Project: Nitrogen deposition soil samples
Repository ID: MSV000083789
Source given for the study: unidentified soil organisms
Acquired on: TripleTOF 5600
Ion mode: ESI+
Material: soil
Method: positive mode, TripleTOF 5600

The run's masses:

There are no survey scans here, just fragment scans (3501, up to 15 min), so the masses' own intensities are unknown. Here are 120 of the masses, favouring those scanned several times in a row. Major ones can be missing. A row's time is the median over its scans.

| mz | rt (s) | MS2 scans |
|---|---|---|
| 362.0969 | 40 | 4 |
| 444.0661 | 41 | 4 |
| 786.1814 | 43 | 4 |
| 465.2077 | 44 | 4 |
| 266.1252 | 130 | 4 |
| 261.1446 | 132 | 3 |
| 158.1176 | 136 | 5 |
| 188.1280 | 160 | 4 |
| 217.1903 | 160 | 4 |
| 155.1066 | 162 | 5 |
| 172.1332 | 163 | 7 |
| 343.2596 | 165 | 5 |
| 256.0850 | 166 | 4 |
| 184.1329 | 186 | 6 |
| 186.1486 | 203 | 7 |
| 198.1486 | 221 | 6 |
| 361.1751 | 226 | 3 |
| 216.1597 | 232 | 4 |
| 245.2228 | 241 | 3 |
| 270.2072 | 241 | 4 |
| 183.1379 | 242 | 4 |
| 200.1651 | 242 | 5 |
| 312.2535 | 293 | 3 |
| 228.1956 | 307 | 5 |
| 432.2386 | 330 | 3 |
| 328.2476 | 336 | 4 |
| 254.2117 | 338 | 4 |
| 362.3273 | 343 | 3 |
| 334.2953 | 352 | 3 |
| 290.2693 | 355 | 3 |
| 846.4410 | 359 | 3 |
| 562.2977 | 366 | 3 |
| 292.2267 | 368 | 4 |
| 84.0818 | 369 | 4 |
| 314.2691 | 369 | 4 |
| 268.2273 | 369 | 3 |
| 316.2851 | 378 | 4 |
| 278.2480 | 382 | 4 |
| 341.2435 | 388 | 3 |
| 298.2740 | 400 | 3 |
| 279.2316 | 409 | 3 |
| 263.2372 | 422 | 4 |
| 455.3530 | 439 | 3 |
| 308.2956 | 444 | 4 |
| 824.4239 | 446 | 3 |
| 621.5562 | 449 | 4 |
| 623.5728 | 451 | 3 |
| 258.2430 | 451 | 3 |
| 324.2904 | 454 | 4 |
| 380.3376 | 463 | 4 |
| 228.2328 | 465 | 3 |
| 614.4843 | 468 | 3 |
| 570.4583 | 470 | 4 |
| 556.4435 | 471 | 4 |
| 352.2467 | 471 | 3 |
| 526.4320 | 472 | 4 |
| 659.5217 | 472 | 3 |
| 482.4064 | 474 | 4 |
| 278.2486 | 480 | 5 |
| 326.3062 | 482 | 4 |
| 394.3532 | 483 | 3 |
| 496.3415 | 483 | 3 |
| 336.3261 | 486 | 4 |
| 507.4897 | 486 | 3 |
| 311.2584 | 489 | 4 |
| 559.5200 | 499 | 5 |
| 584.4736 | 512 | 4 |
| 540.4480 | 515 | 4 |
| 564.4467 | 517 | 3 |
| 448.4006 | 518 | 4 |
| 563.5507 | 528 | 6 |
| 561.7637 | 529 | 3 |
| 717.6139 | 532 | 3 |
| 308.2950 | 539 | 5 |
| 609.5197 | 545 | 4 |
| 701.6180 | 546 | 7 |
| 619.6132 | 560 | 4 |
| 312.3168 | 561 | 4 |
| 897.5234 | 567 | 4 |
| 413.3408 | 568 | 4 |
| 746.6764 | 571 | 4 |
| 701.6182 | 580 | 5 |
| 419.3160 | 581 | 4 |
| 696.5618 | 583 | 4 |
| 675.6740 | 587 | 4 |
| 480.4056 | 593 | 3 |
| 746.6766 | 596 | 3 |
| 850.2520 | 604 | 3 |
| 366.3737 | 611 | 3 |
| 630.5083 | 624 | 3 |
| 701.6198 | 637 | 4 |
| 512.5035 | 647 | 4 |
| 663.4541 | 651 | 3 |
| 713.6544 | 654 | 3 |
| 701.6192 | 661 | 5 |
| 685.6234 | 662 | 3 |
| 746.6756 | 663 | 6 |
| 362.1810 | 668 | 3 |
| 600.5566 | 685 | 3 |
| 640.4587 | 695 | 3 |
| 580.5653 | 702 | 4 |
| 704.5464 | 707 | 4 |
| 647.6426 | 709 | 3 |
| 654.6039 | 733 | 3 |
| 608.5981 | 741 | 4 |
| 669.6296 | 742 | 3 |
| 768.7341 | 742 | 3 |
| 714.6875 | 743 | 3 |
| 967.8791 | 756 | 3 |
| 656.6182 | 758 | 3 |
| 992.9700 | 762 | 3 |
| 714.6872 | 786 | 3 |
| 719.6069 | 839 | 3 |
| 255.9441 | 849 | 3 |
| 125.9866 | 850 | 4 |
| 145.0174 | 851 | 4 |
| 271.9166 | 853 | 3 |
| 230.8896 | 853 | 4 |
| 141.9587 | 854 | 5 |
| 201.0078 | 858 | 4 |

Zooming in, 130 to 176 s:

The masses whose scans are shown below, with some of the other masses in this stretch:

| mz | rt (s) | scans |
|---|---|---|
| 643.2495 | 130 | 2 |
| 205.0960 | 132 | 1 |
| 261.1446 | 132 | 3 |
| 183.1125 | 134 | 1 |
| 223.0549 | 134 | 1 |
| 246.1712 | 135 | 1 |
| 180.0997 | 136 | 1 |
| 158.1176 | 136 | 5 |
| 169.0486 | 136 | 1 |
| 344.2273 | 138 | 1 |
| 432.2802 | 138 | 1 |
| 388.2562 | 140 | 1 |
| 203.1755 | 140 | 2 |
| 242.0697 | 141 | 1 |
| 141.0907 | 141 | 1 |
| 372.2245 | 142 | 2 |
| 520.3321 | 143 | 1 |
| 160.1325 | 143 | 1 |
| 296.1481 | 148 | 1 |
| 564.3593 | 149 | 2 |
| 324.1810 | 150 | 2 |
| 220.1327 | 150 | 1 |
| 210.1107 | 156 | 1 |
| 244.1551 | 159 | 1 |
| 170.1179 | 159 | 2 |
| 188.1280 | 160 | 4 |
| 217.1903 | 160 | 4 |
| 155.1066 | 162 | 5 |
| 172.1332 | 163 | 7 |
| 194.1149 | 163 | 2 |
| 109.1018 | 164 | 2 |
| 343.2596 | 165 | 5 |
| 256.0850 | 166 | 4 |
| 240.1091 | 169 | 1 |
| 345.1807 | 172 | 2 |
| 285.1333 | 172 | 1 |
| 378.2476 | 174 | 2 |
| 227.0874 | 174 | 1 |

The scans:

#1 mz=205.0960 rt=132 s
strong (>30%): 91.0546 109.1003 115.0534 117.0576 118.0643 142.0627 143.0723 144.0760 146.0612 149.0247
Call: Tentative: Tryptophan (C11H12N2O2, [M+H]+), NC(Cc1c[nH]c2ccccc12)C(=O)O, or a close isomer.
Assigned peaks: 91.0546 C7H7+; 115.0534 C9H7+ (loss of C2H6N2O2); 117.0576 C8H7N+•; 118.0643 C8H8N+ (loss of C3H5NO2); 143.0723 C10H9N+•; 146.0612 C9H8NO+ (loss of C2H5NO)

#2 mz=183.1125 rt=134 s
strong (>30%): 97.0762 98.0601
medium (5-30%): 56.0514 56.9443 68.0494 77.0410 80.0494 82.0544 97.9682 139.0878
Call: Composition C9H15N2O2+; not identified further. Confidence 0.99.
Assigned peaks: 68.0494 C4H6N+; 80.0494 C5H6N+; 97.0762 C5H9N2+ (loss of C4H6O2); 98.0601 C5H8NO+ (loss of C4H7NO); 139.0878 C7H11N2O+ (loss of C2H4O)

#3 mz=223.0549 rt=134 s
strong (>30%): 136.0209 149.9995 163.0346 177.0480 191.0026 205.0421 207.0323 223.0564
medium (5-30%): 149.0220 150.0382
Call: Precursor loses C2H4O2 to 163.0346.

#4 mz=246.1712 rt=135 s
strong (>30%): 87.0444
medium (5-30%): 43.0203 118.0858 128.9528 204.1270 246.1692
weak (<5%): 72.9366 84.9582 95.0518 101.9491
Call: Candidate ion formulas, none certain: C12H24NO4+ 0.32. Low-mass fragments fit 118.0858 C5H12NO2+, 87.0444 C4H7O2+.

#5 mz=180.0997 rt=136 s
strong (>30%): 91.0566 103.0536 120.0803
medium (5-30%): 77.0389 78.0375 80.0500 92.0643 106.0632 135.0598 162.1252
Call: C8H15NNaO2+; most likely C8H15NO2 as [M+Na]+. No structure assigned. Another ion of the same compound would help confirm this. Confidence 0.93.
Assigned peaks: 77.0389 C6H5+; 80.0500 C5H6N+; 103.0536 C8H7+; 106.0632 C5H9NNa+ (loss of C3H6O2); 120.0803 C8H10N+

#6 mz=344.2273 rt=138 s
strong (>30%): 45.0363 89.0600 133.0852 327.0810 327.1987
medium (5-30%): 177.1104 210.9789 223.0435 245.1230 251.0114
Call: [M+NH4]+ of C14H30O8, probably heptaethylene glycol, OCCOCCOCCOCCOCCOCCOCCO.

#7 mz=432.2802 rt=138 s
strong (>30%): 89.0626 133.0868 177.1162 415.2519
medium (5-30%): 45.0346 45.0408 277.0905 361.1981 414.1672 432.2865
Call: Composition C18H42NO10+; not identified further. Confidence 1.00. Likely class: Organooxygen compounds.
Assigned peaks: 45.0346 C2H5O+; 133.0868 C6H13O3+; 177.1162 C11H15NO+•; 415.2519 C18H39O10+ (loss of NH3)

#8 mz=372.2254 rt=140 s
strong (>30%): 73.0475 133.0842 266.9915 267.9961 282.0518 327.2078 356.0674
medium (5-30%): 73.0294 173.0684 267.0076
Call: Ion formula probably C15H34NO9+. A better scan would help confirm this. Much of the strong signal is not assigned to this ion.

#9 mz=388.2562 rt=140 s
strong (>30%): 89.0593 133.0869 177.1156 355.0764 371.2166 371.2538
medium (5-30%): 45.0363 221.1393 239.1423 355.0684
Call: Composition C16H38NO9+; not identified further. A better scan would help confirm this.

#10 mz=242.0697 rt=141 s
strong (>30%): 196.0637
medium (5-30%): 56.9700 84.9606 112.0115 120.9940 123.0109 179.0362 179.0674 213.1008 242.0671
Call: Candidate ion formulas, none certain: C7H16NO6S+ 0.09. Precursor loses CH2O2 to 196.0637.

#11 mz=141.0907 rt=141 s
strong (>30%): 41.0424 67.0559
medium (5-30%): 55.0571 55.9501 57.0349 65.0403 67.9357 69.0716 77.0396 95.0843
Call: Composition C8H13O2+; not identified further. A better scan would help confirm this. Much of the strong signal is not assigned to this ion.

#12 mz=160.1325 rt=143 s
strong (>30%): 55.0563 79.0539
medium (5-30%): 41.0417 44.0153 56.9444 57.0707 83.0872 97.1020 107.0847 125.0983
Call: Composition C8H18NO2+; not identified further. Much of the strong signal is not assigned to this ion.

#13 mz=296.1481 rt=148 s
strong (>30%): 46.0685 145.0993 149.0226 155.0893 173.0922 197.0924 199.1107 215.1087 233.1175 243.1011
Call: Ion formula probably C15H22NO5+.

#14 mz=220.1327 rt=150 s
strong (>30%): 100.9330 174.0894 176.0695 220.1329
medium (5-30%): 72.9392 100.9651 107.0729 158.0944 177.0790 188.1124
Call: Ion formula probably C13H18NO2+. The call may need more than this one scan.

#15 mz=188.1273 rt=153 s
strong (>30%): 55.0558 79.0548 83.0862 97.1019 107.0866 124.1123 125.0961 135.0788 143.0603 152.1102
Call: Composition C9H18NO3+; not identified further. A better scan would help confirm this.

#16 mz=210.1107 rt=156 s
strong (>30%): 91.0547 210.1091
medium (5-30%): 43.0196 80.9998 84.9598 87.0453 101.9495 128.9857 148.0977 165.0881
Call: Composition C9H17NNaO3+; not identified further. Another ion of the same compound would help confirm this.

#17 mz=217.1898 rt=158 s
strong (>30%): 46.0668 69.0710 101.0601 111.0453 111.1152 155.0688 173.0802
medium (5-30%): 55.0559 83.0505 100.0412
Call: Unknown.

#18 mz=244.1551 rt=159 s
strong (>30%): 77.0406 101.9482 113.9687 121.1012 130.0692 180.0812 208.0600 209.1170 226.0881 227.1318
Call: Ion formula probably C12H22NO4+. Much of the strong signal is not assigned to this ion.

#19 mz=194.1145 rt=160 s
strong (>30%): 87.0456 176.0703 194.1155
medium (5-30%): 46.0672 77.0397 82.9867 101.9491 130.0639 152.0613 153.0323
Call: Composition C9H17NNaO2+; not identified further. Another ion of the same compound would help confirm this.

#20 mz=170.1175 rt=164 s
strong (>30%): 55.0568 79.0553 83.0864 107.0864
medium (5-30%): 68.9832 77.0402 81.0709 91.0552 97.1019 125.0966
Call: C9H16NO2+; most likely C9H15NO2 as [M+H]+. No structure assigned. A better scan would help confirm this. Confidence 0.76.
Assigned peaks: 79.0553 C6H7+ (loss of C3H9NO2); 81.0709 C6H9+ (loss of C3H7NO2); 83.0864 C6H11+ (loss of C3H5NO2); 91.0552 C7H7+; 97.1019 C7H13+ (loss of C2H3NO2); 107.0864 C8H11+ (loss of CH5NO2); 125.0966 C8H13O+ (loss of CH3NO)

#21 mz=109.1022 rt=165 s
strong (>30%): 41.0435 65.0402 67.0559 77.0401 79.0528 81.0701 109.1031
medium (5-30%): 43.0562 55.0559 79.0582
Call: Precursor loses C2H4 to 81.0701, C3H6 to 67.0559. Low-mass fragments fit 81.0701 C6H9+.

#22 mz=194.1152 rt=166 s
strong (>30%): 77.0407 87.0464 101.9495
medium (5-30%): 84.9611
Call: Composition C9H17NNaO2+; not identified further. Another ion of the same compound would help confirm this.

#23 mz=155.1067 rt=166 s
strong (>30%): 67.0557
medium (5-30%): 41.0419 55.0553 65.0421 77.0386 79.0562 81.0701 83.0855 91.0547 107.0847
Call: C9H15O2+; most likely C9H14O2 as [M+H]+. No structure assigned.

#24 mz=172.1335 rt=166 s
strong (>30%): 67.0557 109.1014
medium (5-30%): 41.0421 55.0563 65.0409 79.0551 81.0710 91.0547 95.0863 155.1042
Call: Appears at about the same time as scan 23, and together they fit one molecule, C9H14O2, as [M+H]+ there and [M+NH4]+ here. The ion is then C9H18NO2+.

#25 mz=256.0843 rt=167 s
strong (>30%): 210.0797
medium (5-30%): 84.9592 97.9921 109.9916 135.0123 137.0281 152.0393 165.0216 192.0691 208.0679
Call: Probably not a sample metabolite as such: calcium adduct ion, CaC10H18NO4+. Confidence 0.68.

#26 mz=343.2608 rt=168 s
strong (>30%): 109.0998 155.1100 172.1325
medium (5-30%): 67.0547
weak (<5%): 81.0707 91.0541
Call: Ion formula probably C18H35N2O4+. A better scan would help confirm this. Confidence 0.81.
Assigned peaks: 67.0547 C5H7+; 91.0541 C7H7+; 172.1325 C9H18NO2+

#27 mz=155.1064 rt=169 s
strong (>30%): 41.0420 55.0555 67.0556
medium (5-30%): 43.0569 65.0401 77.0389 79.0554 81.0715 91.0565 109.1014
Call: Composition C9H15O2+; not identified further. A better scan would help confirm this.

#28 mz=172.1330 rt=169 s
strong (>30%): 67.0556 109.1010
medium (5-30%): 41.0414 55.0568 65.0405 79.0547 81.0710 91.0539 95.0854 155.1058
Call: Elutes with scan 23, and together they fit one molecule, C9H14O2, as [M+H]+ there and [M+NH4]+ here. So this ion is probably C9H18NO2+.

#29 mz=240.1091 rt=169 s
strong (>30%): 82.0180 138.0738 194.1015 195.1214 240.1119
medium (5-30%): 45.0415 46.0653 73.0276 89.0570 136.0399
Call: Low-mass fragments fit 73.0276 C3H5O2+, 46.0653 C2H8N+.

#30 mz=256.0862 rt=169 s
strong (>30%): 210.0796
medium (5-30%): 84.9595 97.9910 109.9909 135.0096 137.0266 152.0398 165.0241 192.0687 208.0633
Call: Probably not a sample metabolite as such: calcium adduct ion, CaC10H18NO4+. Confidence 0.68.

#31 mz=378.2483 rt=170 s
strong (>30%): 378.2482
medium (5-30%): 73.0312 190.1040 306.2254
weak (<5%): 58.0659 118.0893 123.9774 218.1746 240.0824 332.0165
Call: Ion formula probably C18H36NO7+. A better scan would help confirm this.

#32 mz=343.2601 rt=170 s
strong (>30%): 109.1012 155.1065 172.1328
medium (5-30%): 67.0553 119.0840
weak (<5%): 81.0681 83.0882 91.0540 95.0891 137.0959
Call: Ion formula probably C18H35N2O4+. Confidence 0.83.
Assigned peaks: 67.0553 C5H7+; 109.1012 C8H13+; 137.0959 C9H13O+; 155.1065 C9H15O2+; 172.1328 C9H18NO2+

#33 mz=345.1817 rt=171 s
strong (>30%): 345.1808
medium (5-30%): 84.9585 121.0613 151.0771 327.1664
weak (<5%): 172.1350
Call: Ion formula probably C19H25N2O4+. A better scan would help confirm this.

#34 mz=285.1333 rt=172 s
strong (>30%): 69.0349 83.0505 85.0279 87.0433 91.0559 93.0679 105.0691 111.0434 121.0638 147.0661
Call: Precursor loses C6H12O6 to 105.0691. Low-mass fragments fit 87.0433 C4H7O2+, 85.0279 C4H5O2+.

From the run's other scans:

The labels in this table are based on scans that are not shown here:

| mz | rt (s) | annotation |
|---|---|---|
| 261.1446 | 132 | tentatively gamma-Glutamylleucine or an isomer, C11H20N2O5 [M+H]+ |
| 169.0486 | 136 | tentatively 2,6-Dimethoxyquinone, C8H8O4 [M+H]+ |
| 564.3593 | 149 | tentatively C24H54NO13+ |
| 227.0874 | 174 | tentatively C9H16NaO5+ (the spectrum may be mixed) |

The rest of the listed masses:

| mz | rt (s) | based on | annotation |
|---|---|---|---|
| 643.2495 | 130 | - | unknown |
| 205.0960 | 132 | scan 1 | tentatively Tryptophan or an isomer, C11H12N2O2 [M+H]+ |
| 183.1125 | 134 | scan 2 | C9H15N2O2+ |
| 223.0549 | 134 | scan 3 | unknown |
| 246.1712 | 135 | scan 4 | unknown |
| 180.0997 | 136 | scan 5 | probably C8H15NO2 [M+Na]+ |
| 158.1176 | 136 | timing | probably [M+H]+ of the molecule that gives 180.0997 (C8H15NO2) |
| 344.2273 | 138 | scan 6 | likely heptaethylene glycol, C14H30O8 [M+NH4]+, usually a lab contaminant |
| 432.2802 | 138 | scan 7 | C18H42NO10+ |
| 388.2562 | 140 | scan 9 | probably C16H38NO9+ |
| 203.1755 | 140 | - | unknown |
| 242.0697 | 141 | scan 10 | unknown |
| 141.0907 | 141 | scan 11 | probably C8H13O2+ (the spectrum may be mixed) |
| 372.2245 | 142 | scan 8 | tentatively C15H34NO9+ (the spectrum may be mixed) |
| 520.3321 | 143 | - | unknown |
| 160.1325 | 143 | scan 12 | probably C8H18NO2+ (the spectrum may be mixed) |
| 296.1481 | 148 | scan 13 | tentatively C15H22NO5+ |
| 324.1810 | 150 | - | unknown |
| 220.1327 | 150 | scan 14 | tentatively C13H18NO2+ |
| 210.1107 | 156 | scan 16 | probably C9H17NNaO3+ |
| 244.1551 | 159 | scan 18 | tentatively C12H22NO4+ (the spectrum may be mixed) |
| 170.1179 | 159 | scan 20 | probably C9H15NO2 [M+H]+ |
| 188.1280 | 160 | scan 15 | probably C9H18NO3+ |
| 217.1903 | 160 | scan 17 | unknown |
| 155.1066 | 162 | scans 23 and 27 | probably C9H14O2 [M+H]+ |
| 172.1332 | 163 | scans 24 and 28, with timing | probably [M+NH4]+ of the molecule that gives 155.1066 (C9H14O2) |
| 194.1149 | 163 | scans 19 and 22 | probably C9H17NNaO2+ |
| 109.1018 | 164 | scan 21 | unknown |
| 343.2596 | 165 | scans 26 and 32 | tentatively C18H35N2O4+ |
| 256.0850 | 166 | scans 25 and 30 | probably a calcium adduct ion |
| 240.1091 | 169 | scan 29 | unknown |
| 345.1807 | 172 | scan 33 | tentatively C19H25N2O4+ |
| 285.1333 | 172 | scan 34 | unknown |
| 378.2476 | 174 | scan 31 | tentatively C18H36NO7+ |

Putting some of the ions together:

- At 136 s, 2 masses probably come from one molecule, C8H15NO2: 180.0997 [M+Na]+ and 158.1176 [M+H]+.
- At 162 s, 2 masses probably come from one molecule, C9H14O2: 155.1066 [M+H]+ and 172.1332 [M+NH4]+.